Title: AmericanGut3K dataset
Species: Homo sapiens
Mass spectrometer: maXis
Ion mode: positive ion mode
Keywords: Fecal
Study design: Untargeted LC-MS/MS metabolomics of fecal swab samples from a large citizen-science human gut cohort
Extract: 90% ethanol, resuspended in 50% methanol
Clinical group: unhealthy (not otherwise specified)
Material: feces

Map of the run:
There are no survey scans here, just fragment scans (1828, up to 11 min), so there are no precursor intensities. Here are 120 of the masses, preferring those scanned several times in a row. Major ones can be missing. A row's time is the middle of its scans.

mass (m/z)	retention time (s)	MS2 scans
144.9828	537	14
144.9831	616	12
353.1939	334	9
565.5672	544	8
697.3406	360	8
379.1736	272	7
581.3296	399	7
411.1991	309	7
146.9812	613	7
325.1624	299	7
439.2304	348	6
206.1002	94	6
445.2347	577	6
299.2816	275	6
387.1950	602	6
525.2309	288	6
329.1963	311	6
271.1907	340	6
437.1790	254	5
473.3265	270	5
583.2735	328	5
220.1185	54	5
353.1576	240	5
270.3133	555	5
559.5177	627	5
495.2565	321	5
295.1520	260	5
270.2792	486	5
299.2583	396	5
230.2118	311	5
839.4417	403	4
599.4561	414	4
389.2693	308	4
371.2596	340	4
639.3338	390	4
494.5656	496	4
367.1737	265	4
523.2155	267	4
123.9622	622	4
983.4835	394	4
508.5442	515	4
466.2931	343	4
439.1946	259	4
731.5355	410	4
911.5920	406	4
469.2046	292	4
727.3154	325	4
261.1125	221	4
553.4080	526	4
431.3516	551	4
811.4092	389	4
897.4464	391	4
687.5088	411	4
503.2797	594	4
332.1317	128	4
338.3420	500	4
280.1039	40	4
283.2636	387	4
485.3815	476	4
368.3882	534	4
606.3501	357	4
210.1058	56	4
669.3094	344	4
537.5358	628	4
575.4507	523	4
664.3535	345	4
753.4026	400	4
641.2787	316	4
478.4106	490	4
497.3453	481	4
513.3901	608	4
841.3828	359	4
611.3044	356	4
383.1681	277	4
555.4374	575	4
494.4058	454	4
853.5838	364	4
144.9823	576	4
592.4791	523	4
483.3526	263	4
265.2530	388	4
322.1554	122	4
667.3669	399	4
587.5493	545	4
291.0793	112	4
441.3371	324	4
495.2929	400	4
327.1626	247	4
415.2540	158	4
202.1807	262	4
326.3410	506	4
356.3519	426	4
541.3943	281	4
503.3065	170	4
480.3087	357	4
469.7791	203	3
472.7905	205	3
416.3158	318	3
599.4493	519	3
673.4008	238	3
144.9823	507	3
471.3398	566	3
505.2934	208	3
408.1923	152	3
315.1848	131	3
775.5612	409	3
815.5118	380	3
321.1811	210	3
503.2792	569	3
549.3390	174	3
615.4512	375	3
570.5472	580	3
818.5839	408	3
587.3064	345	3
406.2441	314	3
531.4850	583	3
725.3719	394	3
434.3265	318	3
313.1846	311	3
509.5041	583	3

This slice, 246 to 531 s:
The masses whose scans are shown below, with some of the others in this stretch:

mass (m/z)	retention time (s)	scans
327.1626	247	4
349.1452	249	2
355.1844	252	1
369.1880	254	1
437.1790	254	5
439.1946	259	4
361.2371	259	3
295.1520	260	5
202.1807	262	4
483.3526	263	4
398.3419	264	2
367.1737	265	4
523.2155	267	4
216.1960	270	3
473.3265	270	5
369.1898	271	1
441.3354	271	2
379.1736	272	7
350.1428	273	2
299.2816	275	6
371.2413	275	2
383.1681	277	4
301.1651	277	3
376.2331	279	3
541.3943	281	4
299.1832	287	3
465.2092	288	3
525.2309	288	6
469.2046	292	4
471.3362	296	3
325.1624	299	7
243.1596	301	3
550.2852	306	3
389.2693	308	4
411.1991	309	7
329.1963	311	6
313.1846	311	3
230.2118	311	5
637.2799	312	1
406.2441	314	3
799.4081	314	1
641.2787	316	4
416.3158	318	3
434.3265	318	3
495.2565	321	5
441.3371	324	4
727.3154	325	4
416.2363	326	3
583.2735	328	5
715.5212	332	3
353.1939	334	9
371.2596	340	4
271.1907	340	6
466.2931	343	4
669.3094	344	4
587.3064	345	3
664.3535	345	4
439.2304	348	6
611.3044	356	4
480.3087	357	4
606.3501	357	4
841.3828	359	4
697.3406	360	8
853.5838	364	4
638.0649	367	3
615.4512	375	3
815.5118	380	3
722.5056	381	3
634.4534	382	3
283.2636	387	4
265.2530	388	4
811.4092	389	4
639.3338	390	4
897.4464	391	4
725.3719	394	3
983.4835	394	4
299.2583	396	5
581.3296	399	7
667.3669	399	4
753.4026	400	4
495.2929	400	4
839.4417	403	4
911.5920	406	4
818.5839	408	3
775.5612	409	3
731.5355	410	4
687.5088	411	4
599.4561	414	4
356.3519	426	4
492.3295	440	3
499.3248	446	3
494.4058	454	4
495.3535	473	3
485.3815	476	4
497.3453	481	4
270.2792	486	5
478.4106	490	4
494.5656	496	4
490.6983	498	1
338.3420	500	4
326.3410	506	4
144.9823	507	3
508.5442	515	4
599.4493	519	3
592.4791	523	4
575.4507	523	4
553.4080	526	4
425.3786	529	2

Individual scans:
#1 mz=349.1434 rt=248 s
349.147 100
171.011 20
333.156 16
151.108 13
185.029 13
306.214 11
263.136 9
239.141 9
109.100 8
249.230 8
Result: By mass alone: 109.100 C8H13+. No formula scored well. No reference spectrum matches.

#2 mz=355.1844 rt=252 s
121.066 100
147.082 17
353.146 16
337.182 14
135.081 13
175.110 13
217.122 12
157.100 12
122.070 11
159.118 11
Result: By mass alone: 159.118 C12H15+, 157.100 C12H13+, 135.081 C9H11O+. No formula scored well. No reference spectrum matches.

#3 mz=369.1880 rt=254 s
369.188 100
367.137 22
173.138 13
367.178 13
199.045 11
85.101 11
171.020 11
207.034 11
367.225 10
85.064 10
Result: By mass alone: 173.138 C7H17N4O+, 85.101 C6H13+. No formula scored well. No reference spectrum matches.

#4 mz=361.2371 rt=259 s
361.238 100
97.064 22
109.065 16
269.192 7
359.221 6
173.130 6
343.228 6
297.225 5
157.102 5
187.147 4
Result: Ion C22H33O4+, likely [M+H]+ of C22H32O4; structure open. Class: Steroids and steroid derivatives.
Candidates for C22H32O4 [M+H]+, with the chance of each:
CC12CCC(=O)C=C1CCC1C2CCC2(C)C(CC(O)C(=O)O)CCC12: 7%
9alpha-hydroxy-3-oxo-23,24-bisnorchol-4-en-22-oate, CC(C(=O)O)C1CCC2C3CCC4=CC(=O)CCC4(C)C3(O)CCC12C: 7%
CC(C(=O)O)C1(O)CCC2C3CCC4=CC(=O)CCC4(C)C3CCC21C: 4%
CC(C(=O)O)C1CC(O)C2(C)CCC3C(CCC4=CC(=O)CCC43C)C12: 3%
something else: 79%
Peaks:
361.238: precursor
343.228: C22H31O3+ (H2O lost)
187.147: C14H19+ (C8H14O4 lost)
157.102: C12H13+
109.065: C7H9O+
97.064: C6H9O+

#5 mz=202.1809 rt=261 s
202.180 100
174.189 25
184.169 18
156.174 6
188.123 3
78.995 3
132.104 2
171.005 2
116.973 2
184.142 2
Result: Composition C11H24NO2+; not identified further. A better scan would help confirm this.

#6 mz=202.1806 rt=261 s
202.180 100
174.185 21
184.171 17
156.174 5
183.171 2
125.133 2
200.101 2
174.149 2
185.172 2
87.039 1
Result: Ion C11H24NO2+, likely [M+H]+ of C11H23NO2; structure open. A better scan would help confirm this.
Peaks:
202.180: precursor
174.185: C10H24NO+ (CO lost)
174.149: C9H20NO2+ (C2H4 lost)
156.174: C10H22N+ (CH2O2 lost)

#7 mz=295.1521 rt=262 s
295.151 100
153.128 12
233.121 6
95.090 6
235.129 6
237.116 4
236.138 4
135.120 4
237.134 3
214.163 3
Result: Tentative composition C14H24NaO5+. A better scan would help confirm this.

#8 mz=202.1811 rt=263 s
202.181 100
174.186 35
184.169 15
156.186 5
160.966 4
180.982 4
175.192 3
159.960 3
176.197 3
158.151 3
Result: Composition C11H24NO2+; not identified further. A better scan would help confirm this.

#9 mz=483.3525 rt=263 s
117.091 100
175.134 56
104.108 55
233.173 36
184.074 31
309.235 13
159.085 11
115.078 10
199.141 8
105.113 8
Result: By mass alone: 104.108 C5H14NO+. Possible markers: 104.108 (choline). No formula scored well. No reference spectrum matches.

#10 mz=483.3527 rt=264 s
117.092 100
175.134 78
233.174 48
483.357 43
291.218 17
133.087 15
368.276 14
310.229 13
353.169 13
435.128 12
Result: Tentative composition C24H51O9+. A better scan would help confirm this.

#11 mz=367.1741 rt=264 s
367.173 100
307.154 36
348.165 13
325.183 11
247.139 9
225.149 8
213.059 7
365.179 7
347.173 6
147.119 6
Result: Tentative composition C17H28NaO7+. A better scan would help confirm this.

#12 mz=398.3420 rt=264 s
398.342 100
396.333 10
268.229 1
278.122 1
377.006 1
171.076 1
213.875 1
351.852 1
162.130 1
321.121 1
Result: Composition C27H44NO+; not identified further. A better scan would help confirm this.

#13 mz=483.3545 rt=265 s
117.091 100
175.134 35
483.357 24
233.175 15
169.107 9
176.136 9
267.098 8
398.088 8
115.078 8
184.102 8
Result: [M+H]+ of C24H50O9, probably PPG (8), CC(O)COC(C)COC(C)COC(C)COC(C)COC(C)COC(C)COC(C)CO. Class: Organooxygen compounds.
Candidates for C24H50O9 [M+H]+, with the chance of each:
PPG (8), CC(O)COC(C)COC(C)COC(C)COC(C)COC(C)COC(C)COC(C)CO: 83%
something else: 17%
Peaks:
483.357: precursor
233.175: C12H25O4+
117.091: C6H13O2+

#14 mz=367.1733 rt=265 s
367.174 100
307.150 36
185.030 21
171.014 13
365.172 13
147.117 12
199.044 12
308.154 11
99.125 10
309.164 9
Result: Tentative composition C17H28NaO7+. A better scan would help confirm this.

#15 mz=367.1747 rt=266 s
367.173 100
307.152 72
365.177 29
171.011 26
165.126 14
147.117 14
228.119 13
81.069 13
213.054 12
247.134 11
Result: Tentative composition C17H28NaO7+. A better scan would help confirm this.

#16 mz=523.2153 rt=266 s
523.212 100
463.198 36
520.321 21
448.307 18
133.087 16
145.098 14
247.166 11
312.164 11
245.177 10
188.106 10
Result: Tentative composition C24H36NaO11+. A better scan would help confirm this.

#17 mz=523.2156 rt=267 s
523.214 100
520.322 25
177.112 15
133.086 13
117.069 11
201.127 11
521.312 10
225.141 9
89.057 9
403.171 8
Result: Tentative composition C24H36NaO11+. A better scan would help confirm this.

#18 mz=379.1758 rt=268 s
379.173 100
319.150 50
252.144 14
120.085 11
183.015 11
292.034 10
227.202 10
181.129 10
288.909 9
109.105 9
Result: Tentative composition C20H27O7+.

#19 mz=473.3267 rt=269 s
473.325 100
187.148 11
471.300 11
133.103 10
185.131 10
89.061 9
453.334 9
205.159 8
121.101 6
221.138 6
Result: Tentative composition C29H45O5+.

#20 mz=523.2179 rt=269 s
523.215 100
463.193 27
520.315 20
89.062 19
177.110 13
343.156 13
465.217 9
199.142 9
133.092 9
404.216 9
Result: Tentative composition C24H36NaO11+. A better scan would help confirm this.

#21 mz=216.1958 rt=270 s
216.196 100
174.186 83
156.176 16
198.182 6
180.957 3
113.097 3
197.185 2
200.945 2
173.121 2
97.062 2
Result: Ion C12H26NO2+, likely [M+H]+ of C12H25NO2; structure open. A better scan would help confirm this.
Candidates for C12H25NO2 [M+H]+, with the chance of each:
CC(=O)NCCCCCCCCCCO (in silico): 13%
CCCCCCCCN(CCO)C(C)=O (in silico): 4%
something else: 83%
Peaks:
216.196: precursor
174.186: C10H24NO+ (C2H2O lost)

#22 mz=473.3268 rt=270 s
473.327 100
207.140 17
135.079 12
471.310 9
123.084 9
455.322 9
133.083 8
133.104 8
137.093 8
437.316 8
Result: Tentative composition C29H45O5+.

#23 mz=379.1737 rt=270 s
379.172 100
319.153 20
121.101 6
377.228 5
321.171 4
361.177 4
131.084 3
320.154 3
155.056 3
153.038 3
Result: Composition C18H28NaO7+; not identified further. A better scan would help confirm this.

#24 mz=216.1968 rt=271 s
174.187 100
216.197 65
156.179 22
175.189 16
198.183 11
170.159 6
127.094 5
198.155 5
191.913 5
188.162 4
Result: Composition C12H26NO2+; not identified further. A better scan would help confirm this. Much of the strong signal is not assigned to this ion.

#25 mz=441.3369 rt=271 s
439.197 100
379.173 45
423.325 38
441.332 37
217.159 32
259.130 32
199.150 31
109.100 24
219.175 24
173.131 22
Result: Tentative composition C29H45O3+. A better scan would help confirm this.

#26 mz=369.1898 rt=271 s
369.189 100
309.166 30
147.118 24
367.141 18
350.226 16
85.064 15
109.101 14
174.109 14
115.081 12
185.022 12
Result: By mass alone: 109.101 C8H13+. No formula scored well. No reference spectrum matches.

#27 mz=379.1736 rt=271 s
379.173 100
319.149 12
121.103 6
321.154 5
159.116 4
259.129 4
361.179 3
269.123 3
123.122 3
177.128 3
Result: Composition C18H28NaO7+; not identified further. A better scan would help confirm this.

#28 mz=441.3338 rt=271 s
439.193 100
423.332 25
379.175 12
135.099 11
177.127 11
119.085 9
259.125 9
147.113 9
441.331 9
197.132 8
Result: Tentative composition C29H45O3+. A better scan would help confirm this. Much of the strong signal is not assigned to this ion.

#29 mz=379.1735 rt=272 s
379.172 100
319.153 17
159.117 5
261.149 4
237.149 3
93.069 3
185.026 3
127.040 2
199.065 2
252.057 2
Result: Tentative composition C18H28NaO7+. A better scan would help confirm this.
Peaks:
379.172: precursor
261.149: C16H21O3+
237.149: C14H21O3+ (C4H7NaO4 lost)
159.117: C12H15+
93.069: C7H9+

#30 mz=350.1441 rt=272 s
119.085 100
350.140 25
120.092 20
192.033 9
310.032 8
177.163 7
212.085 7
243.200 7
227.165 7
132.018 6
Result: Formula candidates: C18H22ClFN3O+ 0.84. The first would be C18H21ClFN3O as [M+H]+. Assuming C18H22ClFN3O+: fragment formulas: 212.085 C14H11FN+, 177.163 C13H21+, 119.085 C9H11+. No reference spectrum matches.

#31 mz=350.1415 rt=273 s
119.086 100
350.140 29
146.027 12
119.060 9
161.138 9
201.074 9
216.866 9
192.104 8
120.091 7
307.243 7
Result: By mass alone: 119.086 C9H11+, 119.060 C7H7N2+. No formula scored well. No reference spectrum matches.

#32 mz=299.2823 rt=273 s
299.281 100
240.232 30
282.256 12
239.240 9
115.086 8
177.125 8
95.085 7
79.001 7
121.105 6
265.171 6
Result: Composition C16H35N4O+; not identified further. A better scan would help confirm this.

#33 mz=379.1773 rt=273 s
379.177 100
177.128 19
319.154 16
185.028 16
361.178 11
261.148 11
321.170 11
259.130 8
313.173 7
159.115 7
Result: Tentative composition C20H27O7+. A better scan would help confirm this.

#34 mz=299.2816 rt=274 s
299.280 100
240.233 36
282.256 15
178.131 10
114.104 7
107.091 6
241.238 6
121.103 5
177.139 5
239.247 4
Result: Composition C16H35N4O+; not identified further. A better scan would help confirm this.

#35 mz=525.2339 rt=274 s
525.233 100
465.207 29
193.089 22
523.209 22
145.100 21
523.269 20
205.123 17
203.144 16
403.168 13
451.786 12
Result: Tentative composition C24H38NaO11+. A better scan would help confirm this.

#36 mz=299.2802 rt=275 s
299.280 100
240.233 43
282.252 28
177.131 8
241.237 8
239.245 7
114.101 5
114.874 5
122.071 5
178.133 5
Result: Tentative composition C16H35N4O+.
Candidates for C16H34N4O [M+H]+, with the chance of each:
N-decyl-5-(diaminomethylideneamino)pentanamide, CCCCCCCCCCNC(=O)CCCCN=C(N)N: 14%
N-[3-(diaminomethylideneamino)propyl]dodecanamide, CCCCCCCCCCCC(=O)NCCCN=C(N)N: 10%
N-[4-(diaminomethylideneamino)butyl]undecanamide, CCCCCCCCCCC(=O)NCCCCNC(=N)N (in silico): 5%
something else: 71%
Peaks:
299.280: precursor
282.252: C16H32N3O+ (NH3 lost)
240.233: C15H30NO+ (CH5N3 lost)
122.071: C6H8N3+
114.101: C5H12N3+ (C11H23NO lost)

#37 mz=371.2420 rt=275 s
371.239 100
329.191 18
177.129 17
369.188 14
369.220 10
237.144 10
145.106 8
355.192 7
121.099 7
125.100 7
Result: No formula scored well. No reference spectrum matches.

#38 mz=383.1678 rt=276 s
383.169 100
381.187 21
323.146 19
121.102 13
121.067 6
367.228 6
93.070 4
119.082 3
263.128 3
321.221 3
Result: Tentative composition C17H28NaO8+.

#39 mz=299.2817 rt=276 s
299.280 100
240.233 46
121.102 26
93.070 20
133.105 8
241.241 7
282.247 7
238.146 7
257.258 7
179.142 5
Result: Ion C16H35N4O+, likely [M+H]+ of C16H34N4O; structure open. A better scan would help confirm this.
Candidates for C16H34N4O [M+H]+, with the chance of each:
N-[4-(diaminomethylideneamino)butyl]undecanamide, CCCCCCCCCCC(=O)NCCCCNC(=N)N (in silico): 9%
something else: 91%
Peaks:
299.280: precursor
257.258: C15H33N2O+ (CH2N2 lost)
240.233: C15H30NO+ (CH5N3 lost)
121.102: C9H13+
93.070: C7H9+

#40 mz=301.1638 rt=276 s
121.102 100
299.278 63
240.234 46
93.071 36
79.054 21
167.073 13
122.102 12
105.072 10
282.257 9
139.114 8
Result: Composition C15H25O6+; not identified further.

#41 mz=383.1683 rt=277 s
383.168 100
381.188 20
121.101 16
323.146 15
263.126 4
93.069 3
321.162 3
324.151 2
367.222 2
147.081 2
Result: Ion C17H28NaO8+, likely [M+Na]+ of C17H28O8; structure open. Class: Carboxylic acids and derivatives.
Peaks:
383.168: precursor
323.146: C15H24NaO6+ (C2H4O2 lost)
147.081: C10H11O+
121.101: C9H13+
93.069: C7H9+

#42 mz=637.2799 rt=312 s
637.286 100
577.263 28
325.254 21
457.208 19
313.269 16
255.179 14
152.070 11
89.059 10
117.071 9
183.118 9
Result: Tentative composition C30H46NaO13+. A better scan would help confirm this.

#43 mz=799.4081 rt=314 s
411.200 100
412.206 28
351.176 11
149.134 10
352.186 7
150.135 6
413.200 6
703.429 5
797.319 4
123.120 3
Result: Ion C38H64NaO16+, likely [2M+Na]+ of C19H32O8; structure open. This ion alone may not settle the call.
Peaks:
703.429: C36H63O13+ (C2HNaO3 lost)
413.200: C17H33O11+

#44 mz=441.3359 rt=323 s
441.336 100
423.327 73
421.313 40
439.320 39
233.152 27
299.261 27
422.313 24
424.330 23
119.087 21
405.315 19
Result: Tentative composition C29H45O3+. A better scan would help confirm this.

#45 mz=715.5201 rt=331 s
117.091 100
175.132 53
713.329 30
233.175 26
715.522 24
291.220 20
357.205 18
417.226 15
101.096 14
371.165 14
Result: Composition C36H75O13+; not identified further.
Candidates for C36H74O13 [M+H]+, with the chance of each:
PPG (12), CC(O)COC(C)COC(C)COC(C)COC(C)COC(C)COC(C)COC(C)COC(C)COC(C)COC(C)COC(C)CO: 11%
COCCOCCCOCCCOCCCOCCCOCCCOCCCOCCCOCCCOCCCOCCCOCCCO: 7%
OCCCOCCCOCCCOCCCOCCCOCCCOCCCOCCCOCCCOCCCOCCCOCCCO: 6%
something else: 76%
Peaks:
715.522: precursor
357.205: C22H29O4+
233.175: C12H25O4+
175.132: C9H19O3+
117.091: C6H13O2+
101.096: C6H13O+

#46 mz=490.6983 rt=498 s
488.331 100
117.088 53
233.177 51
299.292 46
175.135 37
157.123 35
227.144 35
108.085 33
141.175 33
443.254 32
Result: By mass alone: 157.123 C9H17O2+. No formula scored well. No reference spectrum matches.

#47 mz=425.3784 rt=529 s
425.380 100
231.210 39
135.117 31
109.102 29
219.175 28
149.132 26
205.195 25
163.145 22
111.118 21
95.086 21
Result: Composition C30H49O+; not identified further.
Peaks:
425.380: precursor
231.210: C17H27+ (C13H22O lost)
219.175: C15H23O+
205.195: C15H25+
149.132: C11H17+
135.117: C10H15+
111.118: C8H15+
109.102: C8H13+
95.086: C7H11+

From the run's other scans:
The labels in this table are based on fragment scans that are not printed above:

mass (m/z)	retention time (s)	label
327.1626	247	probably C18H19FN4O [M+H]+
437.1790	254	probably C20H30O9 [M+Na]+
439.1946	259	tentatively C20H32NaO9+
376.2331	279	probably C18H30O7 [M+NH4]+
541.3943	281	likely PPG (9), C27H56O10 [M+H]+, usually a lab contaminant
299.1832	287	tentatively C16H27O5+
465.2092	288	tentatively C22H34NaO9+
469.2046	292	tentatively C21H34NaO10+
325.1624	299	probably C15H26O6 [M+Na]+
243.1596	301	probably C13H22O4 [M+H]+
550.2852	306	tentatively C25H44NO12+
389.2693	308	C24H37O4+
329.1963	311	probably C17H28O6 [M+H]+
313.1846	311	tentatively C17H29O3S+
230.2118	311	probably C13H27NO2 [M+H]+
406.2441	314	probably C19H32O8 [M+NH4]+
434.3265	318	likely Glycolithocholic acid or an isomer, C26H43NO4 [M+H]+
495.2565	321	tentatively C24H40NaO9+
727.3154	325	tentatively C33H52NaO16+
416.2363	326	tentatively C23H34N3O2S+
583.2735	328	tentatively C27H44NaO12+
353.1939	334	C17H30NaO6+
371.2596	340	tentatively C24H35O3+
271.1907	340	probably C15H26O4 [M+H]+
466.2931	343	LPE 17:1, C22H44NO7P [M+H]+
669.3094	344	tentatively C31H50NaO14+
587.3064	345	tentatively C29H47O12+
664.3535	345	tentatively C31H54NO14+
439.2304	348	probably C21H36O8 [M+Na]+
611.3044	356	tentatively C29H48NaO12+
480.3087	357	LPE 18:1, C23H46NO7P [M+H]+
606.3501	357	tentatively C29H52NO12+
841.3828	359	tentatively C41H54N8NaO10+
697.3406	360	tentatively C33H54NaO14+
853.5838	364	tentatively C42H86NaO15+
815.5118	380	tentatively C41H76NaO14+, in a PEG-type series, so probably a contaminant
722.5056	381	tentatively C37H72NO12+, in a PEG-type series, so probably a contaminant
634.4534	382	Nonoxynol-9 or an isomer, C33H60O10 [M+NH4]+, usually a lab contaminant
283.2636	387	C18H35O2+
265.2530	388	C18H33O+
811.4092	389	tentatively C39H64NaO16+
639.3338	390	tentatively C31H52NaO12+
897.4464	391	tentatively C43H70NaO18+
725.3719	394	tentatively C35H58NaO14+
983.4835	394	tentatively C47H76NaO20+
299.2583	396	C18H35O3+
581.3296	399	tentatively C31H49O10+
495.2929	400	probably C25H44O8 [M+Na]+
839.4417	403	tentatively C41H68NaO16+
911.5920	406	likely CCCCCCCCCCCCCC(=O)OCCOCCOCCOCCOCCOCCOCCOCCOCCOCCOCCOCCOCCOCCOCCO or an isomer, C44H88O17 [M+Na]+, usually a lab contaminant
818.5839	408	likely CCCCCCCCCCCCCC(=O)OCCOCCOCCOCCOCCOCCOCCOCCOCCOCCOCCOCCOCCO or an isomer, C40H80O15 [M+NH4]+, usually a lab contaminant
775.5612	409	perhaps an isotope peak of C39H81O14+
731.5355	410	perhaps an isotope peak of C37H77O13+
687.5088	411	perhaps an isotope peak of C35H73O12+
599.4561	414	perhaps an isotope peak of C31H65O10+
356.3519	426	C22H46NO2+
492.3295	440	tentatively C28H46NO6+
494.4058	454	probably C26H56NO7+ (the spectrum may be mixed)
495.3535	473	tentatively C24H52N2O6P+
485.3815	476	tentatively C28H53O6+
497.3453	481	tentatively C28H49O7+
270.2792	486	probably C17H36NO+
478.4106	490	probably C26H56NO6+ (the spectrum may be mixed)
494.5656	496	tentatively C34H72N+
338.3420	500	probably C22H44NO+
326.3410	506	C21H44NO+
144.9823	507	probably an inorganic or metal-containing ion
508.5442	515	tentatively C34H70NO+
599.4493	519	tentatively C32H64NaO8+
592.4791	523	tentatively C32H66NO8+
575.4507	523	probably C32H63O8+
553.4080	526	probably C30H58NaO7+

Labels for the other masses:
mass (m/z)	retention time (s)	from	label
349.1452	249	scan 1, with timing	probably [M+Na]+ of the molecule that gives 327.1626 (C18H19FN4O)
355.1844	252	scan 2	not assigned
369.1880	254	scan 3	not assigned
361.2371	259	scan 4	probably C22H32O4 [M+H]+
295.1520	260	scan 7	tentatively C14H24NaO5+
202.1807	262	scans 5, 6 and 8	probably C11H23NO2 [M+H]+
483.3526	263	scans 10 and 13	likely PPG (8), C24H50O9 [M+H]+, usually a lab contaminant
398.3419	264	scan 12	probably C27H44NO+
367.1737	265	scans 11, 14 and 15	tentatively C17H28NaO7+
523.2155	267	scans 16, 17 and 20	tentatively C24H36NaO11+
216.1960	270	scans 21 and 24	probably C12H25NO2 [M+H]+
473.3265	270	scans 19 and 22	tentatively C29H45O5+
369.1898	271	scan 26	not assigned
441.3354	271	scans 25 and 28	tentatively C29H45O3+
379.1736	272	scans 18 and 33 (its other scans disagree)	tentatively C20H27O7+
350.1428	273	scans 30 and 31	not assigned
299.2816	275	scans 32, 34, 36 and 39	probably C16H34N4O [M+H]+
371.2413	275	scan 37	not assigned
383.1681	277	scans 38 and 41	probably C17H28O8 [M+Na]+
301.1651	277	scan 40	probably C15H25O6+
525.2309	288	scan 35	tentatively C24H38NaO11+
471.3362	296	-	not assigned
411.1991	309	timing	probably [M+Na]+ of the molecule that gives 406.2441 (C19H32O8)
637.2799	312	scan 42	tentatively C30H46NaO13+
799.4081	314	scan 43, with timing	probably [2M+Na]+ of the molecule that gives 406.2441 (C19H32O8)
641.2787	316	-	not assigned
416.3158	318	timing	probably [M+H-H2O]+ of the molecule that gives 434.3265 (likely Glycolithocholic acid or an isomer)
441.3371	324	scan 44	tentatively C29H45O3+
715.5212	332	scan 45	C36H75O13+
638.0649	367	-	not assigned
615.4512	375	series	probably a PEG-type polymer or detergent, one of a series with steps of C2H4O
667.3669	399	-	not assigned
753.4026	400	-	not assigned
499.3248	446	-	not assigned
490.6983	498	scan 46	not assigned
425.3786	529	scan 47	C30H49O+

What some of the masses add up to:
- At 247 s, 2 masses probably come from one molecule, C18H19FN4O: 327.1626 [M+H]+ and 349.1452 [M+Na]+.
- At 314 s, 3 masses probably come from one molecule, C19H32O8: 406.2441 [M+NH4]+, 411.1991 [M+Na]+ and 799.4081 [2M+Na]+.
- At 318 s, 2 masses probably come from one molecule, likely Glycolithocholic acid or an isomer (C26H43NO4): 434.3265 [M+H]+ and 416.3158 [M+H-H2O]+.